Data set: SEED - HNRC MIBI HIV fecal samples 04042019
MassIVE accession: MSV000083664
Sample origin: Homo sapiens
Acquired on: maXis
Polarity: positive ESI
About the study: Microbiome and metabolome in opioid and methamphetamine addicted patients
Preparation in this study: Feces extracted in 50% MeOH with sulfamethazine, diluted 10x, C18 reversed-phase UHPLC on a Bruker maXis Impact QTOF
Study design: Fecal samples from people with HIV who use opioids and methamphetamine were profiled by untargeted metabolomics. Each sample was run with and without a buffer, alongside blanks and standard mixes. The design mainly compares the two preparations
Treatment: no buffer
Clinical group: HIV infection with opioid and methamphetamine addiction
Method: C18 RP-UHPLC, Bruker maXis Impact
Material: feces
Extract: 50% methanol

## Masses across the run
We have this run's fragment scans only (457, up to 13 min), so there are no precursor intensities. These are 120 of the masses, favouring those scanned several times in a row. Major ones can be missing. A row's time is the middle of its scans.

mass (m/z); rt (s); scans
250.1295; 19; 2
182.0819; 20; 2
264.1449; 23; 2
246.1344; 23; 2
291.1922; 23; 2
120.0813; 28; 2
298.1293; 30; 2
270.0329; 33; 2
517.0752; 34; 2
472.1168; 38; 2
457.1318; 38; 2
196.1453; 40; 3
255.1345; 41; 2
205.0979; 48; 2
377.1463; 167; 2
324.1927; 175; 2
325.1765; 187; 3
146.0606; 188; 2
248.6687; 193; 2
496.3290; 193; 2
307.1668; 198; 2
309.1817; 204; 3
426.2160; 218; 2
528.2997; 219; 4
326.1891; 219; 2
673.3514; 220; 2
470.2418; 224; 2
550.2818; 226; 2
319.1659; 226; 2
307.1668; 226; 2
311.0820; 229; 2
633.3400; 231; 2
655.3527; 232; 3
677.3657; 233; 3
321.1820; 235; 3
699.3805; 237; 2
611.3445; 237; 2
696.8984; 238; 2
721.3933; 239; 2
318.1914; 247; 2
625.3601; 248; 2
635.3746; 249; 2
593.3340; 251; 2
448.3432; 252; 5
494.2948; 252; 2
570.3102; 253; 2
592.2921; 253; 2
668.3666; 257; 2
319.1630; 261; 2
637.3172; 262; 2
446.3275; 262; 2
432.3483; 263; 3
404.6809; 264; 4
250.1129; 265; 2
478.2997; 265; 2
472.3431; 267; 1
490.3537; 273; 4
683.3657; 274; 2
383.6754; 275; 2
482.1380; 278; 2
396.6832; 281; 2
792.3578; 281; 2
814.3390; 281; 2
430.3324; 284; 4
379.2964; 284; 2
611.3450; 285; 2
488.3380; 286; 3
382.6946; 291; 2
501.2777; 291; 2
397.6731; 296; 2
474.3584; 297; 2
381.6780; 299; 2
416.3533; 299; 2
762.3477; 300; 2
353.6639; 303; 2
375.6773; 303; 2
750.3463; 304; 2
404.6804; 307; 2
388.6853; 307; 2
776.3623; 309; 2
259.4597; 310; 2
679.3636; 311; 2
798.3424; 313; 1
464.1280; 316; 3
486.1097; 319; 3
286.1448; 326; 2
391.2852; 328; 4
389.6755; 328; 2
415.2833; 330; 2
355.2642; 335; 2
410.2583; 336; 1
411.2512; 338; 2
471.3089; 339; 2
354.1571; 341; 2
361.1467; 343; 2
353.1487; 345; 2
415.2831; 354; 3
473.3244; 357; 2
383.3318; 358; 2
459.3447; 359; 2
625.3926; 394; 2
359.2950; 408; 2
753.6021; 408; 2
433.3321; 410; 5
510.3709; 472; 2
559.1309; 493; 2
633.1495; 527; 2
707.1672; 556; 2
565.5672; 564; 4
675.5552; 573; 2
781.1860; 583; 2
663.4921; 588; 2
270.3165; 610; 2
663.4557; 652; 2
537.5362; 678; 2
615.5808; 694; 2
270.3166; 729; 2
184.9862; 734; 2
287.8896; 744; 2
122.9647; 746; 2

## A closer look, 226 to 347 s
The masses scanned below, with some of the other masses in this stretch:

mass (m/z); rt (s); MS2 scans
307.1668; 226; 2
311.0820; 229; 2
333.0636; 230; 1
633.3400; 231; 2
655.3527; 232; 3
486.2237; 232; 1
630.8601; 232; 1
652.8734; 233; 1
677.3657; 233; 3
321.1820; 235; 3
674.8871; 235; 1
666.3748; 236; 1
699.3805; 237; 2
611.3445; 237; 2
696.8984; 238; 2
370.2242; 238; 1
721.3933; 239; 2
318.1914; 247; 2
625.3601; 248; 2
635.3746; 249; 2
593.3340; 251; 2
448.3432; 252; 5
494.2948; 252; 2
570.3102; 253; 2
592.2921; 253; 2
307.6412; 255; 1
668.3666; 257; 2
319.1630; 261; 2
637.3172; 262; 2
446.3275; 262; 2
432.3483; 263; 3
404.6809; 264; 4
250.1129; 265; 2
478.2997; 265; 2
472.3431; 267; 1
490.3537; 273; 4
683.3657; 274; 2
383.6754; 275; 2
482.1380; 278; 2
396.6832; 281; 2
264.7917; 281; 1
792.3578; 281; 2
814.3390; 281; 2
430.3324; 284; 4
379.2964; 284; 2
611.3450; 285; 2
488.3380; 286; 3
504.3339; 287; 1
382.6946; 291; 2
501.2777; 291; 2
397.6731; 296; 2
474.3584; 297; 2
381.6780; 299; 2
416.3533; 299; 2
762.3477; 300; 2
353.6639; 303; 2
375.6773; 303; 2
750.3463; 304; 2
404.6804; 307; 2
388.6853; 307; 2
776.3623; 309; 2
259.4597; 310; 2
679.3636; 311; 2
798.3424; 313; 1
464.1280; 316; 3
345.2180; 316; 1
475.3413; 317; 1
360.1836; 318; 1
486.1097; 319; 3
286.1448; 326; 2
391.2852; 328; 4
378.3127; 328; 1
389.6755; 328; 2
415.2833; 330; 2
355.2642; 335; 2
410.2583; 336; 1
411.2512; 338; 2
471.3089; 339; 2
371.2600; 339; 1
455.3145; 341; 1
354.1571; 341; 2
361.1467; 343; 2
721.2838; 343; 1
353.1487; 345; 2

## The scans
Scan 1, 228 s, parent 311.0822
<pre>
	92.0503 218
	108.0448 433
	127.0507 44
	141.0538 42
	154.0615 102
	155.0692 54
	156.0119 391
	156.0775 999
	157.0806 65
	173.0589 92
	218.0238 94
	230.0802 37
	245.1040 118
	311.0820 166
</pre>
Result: [M+H]+ of C12H14N4O4S, probably Sulfadimethoxine, COc1cc(NS(=O)(=O)c2ccc(N)cc2)nc(OC)n1. Class: Benzene and substituted derivatives.
Ranked candidates for C12H14N4O4S [M+H]+: Sulfadimethoxine, COc1cc(NS(=O)(=O)c2ccc(N)cc2)nc(OC)n1 0.79 | sulphamoprine, COc1cc(OC)nc(NS(=O)(=O)c2ccc(N)cc2)n1 0.09 | Sulfadoxine, COc1ncnc(NS(=O)(=O)c2ccc(N)cc2)c1OC 0.05 | something else 0.07
Peaks: 92.0503: C6H6N+ (piece *c1ccc(N)cc1) | 108.0448: C6H6NO+ | 127.0507: C5H7N2O2+ | 154.0615: C6H8N3O2+ (piece *Nc1cc(OC)nc(OC)n1) | 156.0119: C6H6NO2S+ (piece *S(=O)(=O)c1ccc(N)cc1) | 156.0775: C6H10N3O2+ (piece *Nc1cc(OC)nc(OC)n1) | 218.0238: C6H8N3O4S+ (piece *S(=O)(=O)Nc1cc(OC)nc(OC)n1) | 245.1040: C12H13N4O2+ | 311.0820: precursor

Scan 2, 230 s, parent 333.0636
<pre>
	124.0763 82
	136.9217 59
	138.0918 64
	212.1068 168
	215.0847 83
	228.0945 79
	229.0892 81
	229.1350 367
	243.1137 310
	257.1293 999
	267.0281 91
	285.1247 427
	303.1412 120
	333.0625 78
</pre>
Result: Appears at about the same time as scan 1, and the two masses fit one molecule, C12H14N4O4S, as [M+H]+ there and [M+Na]+ here. The ion is then C12H14N4NaO4S+.

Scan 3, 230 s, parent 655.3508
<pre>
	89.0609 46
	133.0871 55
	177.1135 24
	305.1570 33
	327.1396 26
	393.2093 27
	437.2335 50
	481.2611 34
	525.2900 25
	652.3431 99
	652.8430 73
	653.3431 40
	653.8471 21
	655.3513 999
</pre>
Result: Low-mass fragments fit 133.0871 C6H13O3+, 89.0609 C4H9O2+.

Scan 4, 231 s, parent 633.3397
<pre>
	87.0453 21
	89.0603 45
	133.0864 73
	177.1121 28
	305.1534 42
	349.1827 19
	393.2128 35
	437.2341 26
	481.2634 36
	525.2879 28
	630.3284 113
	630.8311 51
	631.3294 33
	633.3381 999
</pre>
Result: Low-mass fragments fit 89.0603 C4H9O2+.

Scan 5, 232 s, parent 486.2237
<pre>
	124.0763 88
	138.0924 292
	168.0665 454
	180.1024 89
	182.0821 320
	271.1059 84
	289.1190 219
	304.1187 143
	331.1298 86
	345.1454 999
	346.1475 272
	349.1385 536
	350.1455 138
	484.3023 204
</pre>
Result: Low-mass fragments fit 168.0665 C8H10NO3+, 138.0924 C8H12NO+, 124.0763 C7H10NO+.

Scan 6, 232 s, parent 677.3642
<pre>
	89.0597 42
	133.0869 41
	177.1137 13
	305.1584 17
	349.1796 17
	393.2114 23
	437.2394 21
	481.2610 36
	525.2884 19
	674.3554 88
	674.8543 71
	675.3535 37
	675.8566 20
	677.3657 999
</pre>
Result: Low-mass fragments fit 133.0869 C6H13O3+, 89.0597 C4H9O2+.

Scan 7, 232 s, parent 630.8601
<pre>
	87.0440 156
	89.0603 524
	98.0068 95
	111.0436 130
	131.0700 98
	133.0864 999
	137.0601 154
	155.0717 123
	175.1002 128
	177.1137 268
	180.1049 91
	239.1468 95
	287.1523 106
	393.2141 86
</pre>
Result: Low-mass fragments fit 155.0717 C8H11O3+, 133.0864 C6H13O3+, 89.0603 C4H9O2+, 87.0440 C4H7O2+.

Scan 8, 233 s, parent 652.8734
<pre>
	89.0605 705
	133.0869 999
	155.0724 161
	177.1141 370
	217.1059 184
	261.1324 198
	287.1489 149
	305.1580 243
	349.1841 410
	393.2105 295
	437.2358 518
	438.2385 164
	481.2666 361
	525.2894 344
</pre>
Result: Low-mass fragments fit 133.0869 C6H13O3+, 89.0605 C4H9O2+.

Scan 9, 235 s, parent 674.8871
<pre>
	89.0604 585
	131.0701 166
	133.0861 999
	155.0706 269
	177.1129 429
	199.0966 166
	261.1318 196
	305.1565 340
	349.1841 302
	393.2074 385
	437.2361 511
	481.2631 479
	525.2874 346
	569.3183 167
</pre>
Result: Low-mass fragments fit 89.0604 C4H9O2+.

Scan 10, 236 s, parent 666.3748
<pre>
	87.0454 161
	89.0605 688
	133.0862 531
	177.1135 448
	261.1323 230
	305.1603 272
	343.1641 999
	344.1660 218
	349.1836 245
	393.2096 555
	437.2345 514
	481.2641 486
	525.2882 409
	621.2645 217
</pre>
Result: Low-mass fragments fit 89.0605 C4H9O2+.

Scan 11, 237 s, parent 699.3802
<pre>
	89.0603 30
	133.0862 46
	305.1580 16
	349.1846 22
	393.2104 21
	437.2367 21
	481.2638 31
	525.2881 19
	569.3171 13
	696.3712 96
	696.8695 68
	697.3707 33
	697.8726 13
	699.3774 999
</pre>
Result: Low-mass fragments fit 89.0603 C4H9O2+.

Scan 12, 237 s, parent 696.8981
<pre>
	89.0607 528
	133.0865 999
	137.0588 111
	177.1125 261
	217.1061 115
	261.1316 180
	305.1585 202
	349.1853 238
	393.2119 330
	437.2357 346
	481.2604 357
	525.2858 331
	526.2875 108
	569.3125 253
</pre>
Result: Low-mass fragments fit 133.0865 C6H13O3+, 89.0607 C4H9O2+.

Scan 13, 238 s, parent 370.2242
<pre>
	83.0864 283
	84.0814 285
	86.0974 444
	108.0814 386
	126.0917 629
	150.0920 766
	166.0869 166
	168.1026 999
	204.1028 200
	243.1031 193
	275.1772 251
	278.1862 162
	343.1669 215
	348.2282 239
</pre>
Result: Low-mass fragments fit 150.0920 C9H12NO+, 108.0814 C7H10N+, 86.0974 C5H12N+, 84.0814 C5H10N+, 83.0864 C6H11+.

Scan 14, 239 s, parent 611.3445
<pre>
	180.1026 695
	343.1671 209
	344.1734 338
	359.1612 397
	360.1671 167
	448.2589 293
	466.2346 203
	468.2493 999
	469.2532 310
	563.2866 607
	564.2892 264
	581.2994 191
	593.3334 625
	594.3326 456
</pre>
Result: Ion C33H47N4O7+, likely [M+H]+ of C33H46N4O7; structure open. Class: Tetrapyrroles and derivatives. This scan alone may not settle the call.
Peaks: 180.1026: C10H14NO2+ | 343.1671: C19H23N2O4+ | 344.1734: C16H26NO7+ | 359.1612: C19H23N2O5+ | 466.2346: C26H32N3O5+ | 468.2493: C26H34N3O5+ | 563.2866: C31H39N4O6+ | 581.2994: C31H41N4O7+ | 593.3334: C33H45N4O6+

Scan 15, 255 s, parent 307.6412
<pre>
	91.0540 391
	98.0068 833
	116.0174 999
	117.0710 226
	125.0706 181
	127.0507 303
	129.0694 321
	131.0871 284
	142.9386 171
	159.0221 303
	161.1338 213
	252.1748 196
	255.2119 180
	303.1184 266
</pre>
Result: Low-mass fragments fit 91.0540 C7H7+.

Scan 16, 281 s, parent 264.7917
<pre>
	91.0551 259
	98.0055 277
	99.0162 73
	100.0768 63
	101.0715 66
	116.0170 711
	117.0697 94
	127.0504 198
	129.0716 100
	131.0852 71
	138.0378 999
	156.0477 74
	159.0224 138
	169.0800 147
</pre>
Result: Unassigned.

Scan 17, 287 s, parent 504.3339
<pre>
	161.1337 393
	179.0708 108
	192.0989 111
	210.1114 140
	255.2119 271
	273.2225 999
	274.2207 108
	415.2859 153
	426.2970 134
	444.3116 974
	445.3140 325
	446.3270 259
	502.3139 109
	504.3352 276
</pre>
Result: Ion C29H46NO6+, likely [M+H]+ of C29H45NO6; structure open. Class: Steroids and steroid derivatives.
Ranked candidates for C29H45NO6 [M+H]+: CC(=O)OC1CC(C(=O)O)CNC12OC1CC3C4CCC5CC(O)CCC5(C)C4CCC3(C)C1C2C (in silico) 0.11 | something else 0.89
Peaks: 161.1337: C12H17+ | 179.0708: C10H11O3+ | 255.2119: C19H27+ | 273.2225: C19H29O+ | 415.2859: C26H39O4+ | 426.2970: C24H42O6+• | 444.3116: C27H42NO4+ | 446.3270: C27H44NO4+ | 504.3352: precursor

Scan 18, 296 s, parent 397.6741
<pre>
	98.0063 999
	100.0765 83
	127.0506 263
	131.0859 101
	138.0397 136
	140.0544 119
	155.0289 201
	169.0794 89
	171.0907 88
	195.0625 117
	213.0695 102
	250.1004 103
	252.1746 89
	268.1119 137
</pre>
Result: Low-mass fragments fit 131.0859 C10H11+, 127.0506 C5H7N2O2+, 100.0765 C5H10NO+.

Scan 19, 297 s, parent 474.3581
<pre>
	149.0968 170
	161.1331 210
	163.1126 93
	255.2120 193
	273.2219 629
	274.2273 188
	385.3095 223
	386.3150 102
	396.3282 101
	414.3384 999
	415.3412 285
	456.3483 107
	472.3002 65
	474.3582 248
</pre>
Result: Ion formula C29H48NO4+; adduct and structure open. Class: Steroids and steroid derivatives.
Peaks: 149.0968: C10H13O+ | 161.1331: C12H17+ | 163.1126: C11H15O+ | 255.2120: C19H27+ | 273.2219: C19H29O+ | 385.3095: C26H41O2+ | 396.3282: C27H42NO+ | 414.3384: C27H44NO2+ | 456.3483: C29H46NO3+ | 474.3582: precursor

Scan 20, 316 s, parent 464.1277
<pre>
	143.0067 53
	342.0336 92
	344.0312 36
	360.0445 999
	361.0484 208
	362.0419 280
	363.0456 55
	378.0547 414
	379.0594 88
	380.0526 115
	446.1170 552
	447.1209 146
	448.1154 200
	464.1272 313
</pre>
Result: [M+H]+ of C23H23ClFNO6; a weak lead is COc1cc2c(cc1C(O)c1cccc(Cl)c1F)c(=O)c(C(=O)O)cn2C(CO)C(C)C or something close to it.
Ranked candidates for C23H23ClFNO6 [M+H]+: COc1cc2c(cc1C(O)c1cccc(Cl)c1F)c(=O)c(C(=O)O)cn2C(CO)C(C)C 0.30 | COc1cc2c(cc1Cc1ccc(O)c(Cl)c1F)c(=O)c(C(=O)O)cn2C(CO)C(C)C 0.22 | COc1cc2c(cc1Cc1cccc(Cl)c1F)c(O)c(C(=O)O)c(=O)n2C(CO)C(C)C 0.04 | something else 0.44
Peaks: 143.0067: C7H5ClF+ | 360.0445: C18H12ClFNO4+ | 378.0547: C18H14ClFNO5+ | 446.1170: C23H22ClFNO5+ | 464.1272: precursor

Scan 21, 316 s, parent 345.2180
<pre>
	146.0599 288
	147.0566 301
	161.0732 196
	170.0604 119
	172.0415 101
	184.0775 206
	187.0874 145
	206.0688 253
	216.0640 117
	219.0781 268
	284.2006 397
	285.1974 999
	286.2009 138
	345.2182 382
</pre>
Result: Ion C20H29N2O3+, likely [M+H]+ of C20H28N2O3; structure open.
Peaks: 146.0599: C9H8NO+ | 147.0566: C8H7N2O+ | 170.0604: C11H8NO+ | 187.0874: C11H11N2O+ | 206.0688: C10H10N2O3+• | 219.0781: C11H11N2O3+ | 284.2006: C19H26NO+ | 285.1974: C18H25N2O+ | 345.2182: precursor

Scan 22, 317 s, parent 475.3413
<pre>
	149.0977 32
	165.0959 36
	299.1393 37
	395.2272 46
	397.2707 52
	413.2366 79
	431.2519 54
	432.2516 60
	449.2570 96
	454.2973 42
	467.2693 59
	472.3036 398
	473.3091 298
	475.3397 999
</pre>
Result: Ion formula C27H48NaO5+; adduct and structure open. Another ion of the same compound would help confirm this.

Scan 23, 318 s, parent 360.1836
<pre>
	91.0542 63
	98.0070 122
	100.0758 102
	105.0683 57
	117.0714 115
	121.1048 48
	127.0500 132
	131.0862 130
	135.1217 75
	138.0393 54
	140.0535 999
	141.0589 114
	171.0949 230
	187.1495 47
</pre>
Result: Low-mass fragments fit 131.0862 C10H11+, 127.0500 C5H7N2O2+, 91.0542 C7H7+.

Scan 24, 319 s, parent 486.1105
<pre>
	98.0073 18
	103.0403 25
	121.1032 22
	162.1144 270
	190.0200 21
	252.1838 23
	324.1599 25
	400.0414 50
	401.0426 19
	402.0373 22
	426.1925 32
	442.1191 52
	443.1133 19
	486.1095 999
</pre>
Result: Elutes with scan 20, and together they fit one molecule, C23H23ClFNO6, as [M+H]+ there and [M+Na]+ here. That would make the ion C23H23ClFNNaO6+.

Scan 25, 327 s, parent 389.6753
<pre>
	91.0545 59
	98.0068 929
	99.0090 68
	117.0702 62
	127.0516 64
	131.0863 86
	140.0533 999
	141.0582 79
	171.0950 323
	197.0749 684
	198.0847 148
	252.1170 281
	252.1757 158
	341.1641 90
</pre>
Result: Low-mass fragments fit 131.0863 C10H11+, 117.0702 C9H9+, 91.0545 C7H7+.

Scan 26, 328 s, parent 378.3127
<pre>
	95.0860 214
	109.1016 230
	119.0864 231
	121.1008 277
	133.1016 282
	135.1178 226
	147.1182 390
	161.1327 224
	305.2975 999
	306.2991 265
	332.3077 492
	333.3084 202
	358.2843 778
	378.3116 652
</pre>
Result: Ion C22H40N3O2+, likely [M+H]+ of C22H39N3O2; structure open. Class: Carboxylic acids and derivatives. This scan alone may not settle the call.
Ranked candidates for C22H39N3O2 [M+H]+: CCCCCCCCCCCCCCCC1NC(C(=O)O)Cc2[nH]cnc21 (in silico) 0.16 | something else 0.84
Peaks: 95.0860: C7H11+ | 109.1016: C8H13+ | 119.0864: C9H11+ | 121.1008: C9H13+ | 133.1016: C10H13+ | 135.1178: C10H15+ | 147.1182: C11H15+ | 161.1327: C12H17+ | 305.2975: C20H37N2+ | 332.3077: C21H38N3+ | 378.3116: precursor

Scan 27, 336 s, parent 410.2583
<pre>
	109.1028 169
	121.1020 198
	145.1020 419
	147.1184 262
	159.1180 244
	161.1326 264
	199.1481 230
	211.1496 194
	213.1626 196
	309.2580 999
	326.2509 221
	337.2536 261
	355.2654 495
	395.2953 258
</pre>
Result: Low-mass fragments fit 161.1326 C12H17+, 159.1180 C12H15+, 145.1020 C11H13+, 121.1020 C9H13+.

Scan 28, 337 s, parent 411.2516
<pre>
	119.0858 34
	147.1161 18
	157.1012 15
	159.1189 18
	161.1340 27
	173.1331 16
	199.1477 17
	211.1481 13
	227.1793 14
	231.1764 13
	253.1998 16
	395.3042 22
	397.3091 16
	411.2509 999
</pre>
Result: Ion formula probably C24H36NaO4+.
Peaks: 119.0858: C9H11+ | 157.1012: C12H13+ | 161.1340: C12H17+ | 173.1331: C13H17+ | 211.1481: C16H19+ | 227.1793: C17H23+ | 231.1764: C16H23O+ | 411.2509: precursor

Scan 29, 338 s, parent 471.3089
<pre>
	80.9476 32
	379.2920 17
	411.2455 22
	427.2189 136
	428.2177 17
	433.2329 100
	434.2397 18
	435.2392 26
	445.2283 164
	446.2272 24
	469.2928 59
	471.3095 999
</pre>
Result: Ion formula probably C27H44NaO5+. Another ion of the same compound would help confirm this.

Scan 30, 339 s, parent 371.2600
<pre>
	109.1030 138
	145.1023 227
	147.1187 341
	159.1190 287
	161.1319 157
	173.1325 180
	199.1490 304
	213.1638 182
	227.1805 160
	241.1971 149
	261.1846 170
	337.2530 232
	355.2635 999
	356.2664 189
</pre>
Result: Ion formula C24H35O3+; adduct and structure open.

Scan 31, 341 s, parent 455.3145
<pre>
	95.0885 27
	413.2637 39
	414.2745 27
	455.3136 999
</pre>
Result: Ion formula probably C27H44NaO4+.

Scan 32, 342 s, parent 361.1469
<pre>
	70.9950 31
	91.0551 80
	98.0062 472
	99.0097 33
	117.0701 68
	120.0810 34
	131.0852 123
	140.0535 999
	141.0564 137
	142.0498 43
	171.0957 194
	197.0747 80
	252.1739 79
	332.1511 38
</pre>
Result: Low-mass fragments fit 131.0852 C10H11+, 117.0701 C9H9+, 91.0551 C7H7+.

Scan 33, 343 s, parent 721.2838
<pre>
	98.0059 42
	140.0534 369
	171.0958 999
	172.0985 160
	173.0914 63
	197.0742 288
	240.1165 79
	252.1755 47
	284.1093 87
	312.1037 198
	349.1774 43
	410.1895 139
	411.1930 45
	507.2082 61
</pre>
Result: [M+H]+ of C36H44N6O6S2, probably CC(C)c1nc(CN(C)C(=O)NC(CC(=O)O)C(=O)NC(CCC(Cc2ccccc2)NC(=O)OCc2cncs2)Cc2ccccc2)cs1. Class: Carboxylic acids and derivatives.
Ranked candidates for C36H44N6O6S2 [M+H]+: CC(C)c1nc(CN(C)C(=O)NC(CC(=O)O)C(=O)NC(CCC(Cc2ccccc2)NC(=O)OCc2cncs2)Cc2ccccc2)cs1 0.77 | something else 0.23
Peaks: 98.0059: C4H4NS+ (piece *Cc1cncs1) | 140.0534: C7H10NS+ (piece *Cc1csc(C(C)C)n1) | 171.0958: C8H15N2S+ (piece *N(C)Cc1csc(C(C)C)n1) | 197.0742: C9H13N2OS+ (piece *C(=O)N(C)Cc1csc(C(C)C)n1) | 240.1165: C11H18N3OS+

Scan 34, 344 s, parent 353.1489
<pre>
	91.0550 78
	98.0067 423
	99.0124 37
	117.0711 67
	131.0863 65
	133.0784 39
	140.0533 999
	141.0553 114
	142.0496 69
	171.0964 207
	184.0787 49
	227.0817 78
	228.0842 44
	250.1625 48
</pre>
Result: Ion formula probably C16H25N4OS2+.
Peaks: 91.0550: C7H7+ | 98.0067: C4H4NS+ | 117.0711: C9H9+ | 131.0863: C10H11+ | 140.0533: C7H10NS+ | 171.0964: C8H15N2S+ | 228.0842: C14H14NS+ | 250.1625: C15H24NS+

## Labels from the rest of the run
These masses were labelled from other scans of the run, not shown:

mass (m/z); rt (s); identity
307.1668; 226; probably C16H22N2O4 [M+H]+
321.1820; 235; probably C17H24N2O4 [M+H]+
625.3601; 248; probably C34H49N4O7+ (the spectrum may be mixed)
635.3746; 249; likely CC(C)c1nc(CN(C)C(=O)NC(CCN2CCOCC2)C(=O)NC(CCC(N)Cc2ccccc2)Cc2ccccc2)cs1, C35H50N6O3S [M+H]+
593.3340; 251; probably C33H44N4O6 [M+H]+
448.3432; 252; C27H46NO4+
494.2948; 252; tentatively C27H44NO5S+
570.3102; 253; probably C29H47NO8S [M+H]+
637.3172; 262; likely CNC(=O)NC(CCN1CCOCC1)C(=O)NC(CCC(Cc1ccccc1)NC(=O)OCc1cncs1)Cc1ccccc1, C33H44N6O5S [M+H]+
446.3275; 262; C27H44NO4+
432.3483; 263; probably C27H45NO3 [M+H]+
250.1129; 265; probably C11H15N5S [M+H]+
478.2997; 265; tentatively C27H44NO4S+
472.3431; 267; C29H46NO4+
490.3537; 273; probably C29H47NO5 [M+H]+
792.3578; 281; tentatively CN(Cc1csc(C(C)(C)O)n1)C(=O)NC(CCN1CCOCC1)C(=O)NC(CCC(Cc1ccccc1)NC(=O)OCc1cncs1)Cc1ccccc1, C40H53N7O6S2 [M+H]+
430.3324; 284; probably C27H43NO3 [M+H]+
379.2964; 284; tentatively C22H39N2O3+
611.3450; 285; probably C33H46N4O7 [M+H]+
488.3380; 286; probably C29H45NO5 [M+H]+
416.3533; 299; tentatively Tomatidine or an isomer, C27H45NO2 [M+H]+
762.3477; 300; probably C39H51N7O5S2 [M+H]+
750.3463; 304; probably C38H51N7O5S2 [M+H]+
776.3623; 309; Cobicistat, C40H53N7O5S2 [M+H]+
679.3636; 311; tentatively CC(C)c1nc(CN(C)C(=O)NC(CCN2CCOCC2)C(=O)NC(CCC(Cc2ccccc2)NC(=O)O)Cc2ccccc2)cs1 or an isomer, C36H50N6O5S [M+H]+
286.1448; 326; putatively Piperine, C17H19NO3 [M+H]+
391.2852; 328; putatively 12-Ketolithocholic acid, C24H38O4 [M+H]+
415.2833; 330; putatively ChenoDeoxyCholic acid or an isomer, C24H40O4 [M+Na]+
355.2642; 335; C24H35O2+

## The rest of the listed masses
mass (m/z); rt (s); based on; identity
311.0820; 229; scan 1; likely Sulfadimethoxine, C12H14N4O4S [M+H]+, often an added standard
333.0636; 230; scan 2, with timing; probably [M+Na]+ of the molecule that gives 311.0820 (likely Sulfadimethoxine), often an added standard
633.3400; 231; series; likely a PEG-type polymer or detergent, one of a series 44.026 Da apart in neutral mass
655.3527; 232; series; likely a PEG-type polymer or detergent, one of a series 44.026 Da apart in neutral mass
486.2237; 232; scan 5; no label
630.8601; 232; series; likely a PEG-type polymer or detergent, one of a series 44.026 Da apart in neutral mass
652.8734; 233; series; likely a PEG-type polymer or detergent, one of a series 44.026 Da apart in neutral mass
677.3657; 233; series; likely a PEG-type polymer or detergent, one of a series 44.026 Da apart in neutral mass
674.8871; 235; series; likely a PEG-type polymer or detergent, one of a series 44.026 Da apart in neutral mass
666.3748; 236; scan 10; no label
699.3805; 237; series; likely a PEG-type polymer or detergent, one of a series 44.026 Da apart in neutral mass
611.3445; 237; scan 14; probably C33H46N4O7 [M+H]+
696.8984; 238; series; likely a PEG-type polymer or detergent, one of a series 44.026 Da apart in neutral mass
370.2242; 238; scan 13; no label
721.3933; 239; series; likely a PEG-type polymer or detergent, one of a series 44.026 Da apart in neutral mass
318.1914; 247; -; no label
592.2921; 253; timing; probably [M+Na]+ of the molecule that gives 570.3102 (C29H47NO8S)
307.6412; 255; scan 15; no label
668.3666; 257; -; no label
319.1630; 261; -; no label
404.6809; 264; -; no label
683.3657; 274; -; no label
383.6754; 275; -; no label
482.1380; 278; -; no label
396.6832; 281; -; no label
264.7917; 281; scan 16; no label
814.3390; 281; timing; probably [M+Na]+ of the molecule that gives 792.3578 (C40H53N7O6S2)
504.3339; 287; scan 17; probably C29H45NO6 [M+H]+
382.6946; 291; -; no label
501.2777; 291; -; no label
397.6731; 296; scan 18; no label
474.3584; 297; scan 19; C29H48NO4+
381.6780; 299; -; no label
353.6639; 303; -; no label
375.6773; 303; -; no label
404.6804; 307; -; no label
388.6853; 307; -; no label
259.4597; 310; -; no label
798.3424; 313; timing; probably [M+Na]+ of the molecule that gives 776.3623 (Cobicistat)
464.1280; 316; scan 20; tentatively COc1cc2c(cc1C(O)c1cccc(Cl)c1F)c(=O)c(C(=O)O)cn2C(CO)C(C)C or an isomer, C23H23ClFNO6 [M+H]+
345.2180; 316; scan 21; probably C20H28N2O3 [M+H]+
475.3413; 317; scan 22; probably C27H48NaO5+
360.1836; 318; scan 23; no label
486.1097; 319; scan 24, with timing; probably [M+Na]+ of the molecule that gives 464.1280 (C23H23ClFNO6)
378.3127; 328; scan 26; probably C22H39N3O2 [M+H]+
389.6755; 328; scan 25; no label
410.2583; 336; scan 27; no label
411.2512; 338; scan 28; tentatively C24H36NaO4+
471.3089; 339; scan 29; tentatively C27H44NaO5+
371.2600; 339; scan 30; probably C24H35O3+
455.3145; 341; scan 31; tentatively C27H44NaO4+
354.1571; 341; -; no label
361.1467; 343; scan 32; no label
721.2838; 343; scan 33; likely CC(C)c1nc(CN(C)C(=O)NC(CC(=O)O)C(=O)NC(CCC(Cc2ccccc2)NC(=O)OCc2cncs2)Cc2ccccc2)cs1, C36H44N6O6S2 [M+H]+
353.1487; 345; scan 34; tentatively C16H25N4OS2+

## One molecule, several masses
- At 229 s, 2 masses probably come from one molecule, likely Sulfadimethoxine (C12H14N4O4S), often an added standard: 311.0820 [M+H]+ and 333.0636 [M+Na]+.
- At 253 s, 2 masses probably come from one molecule, C29H47NO8S: 570.3102 [M+H]+ and 592.2921 [M+Na]+.
- At 281 s, 2 masses probably come from one molecule, tentatively CN(Cc1csc(C(C)(C)O)n1)C(=O)NC(CCN1CCOCC1)C(=O)NC(CCC(Cc1ccccc1)NC(=O)OCc1cncs1)Cc1ccccc1 (C40H53N7O6S2): 792.3578 [M+H]+ and 814.3390 [M+Na]+.
- At 309 s, 2 masses probably come from one molecule, Cobicistat (C40H53N7O5S2): 776.3623 [M+H]+ and 798.3424 [M+Na]+.
- At 316 s, 2 masses probably come from one molecule, tentatively COc1cc2c(cc1C(O)c1cccc(Cl)c1F)c(=O)c(C(=O)O)cn2C(CO)C(C)C or an isomer (C23H23ClFNO6): 464.1280 [M+H]+ and 486.1097 [M+Na]+.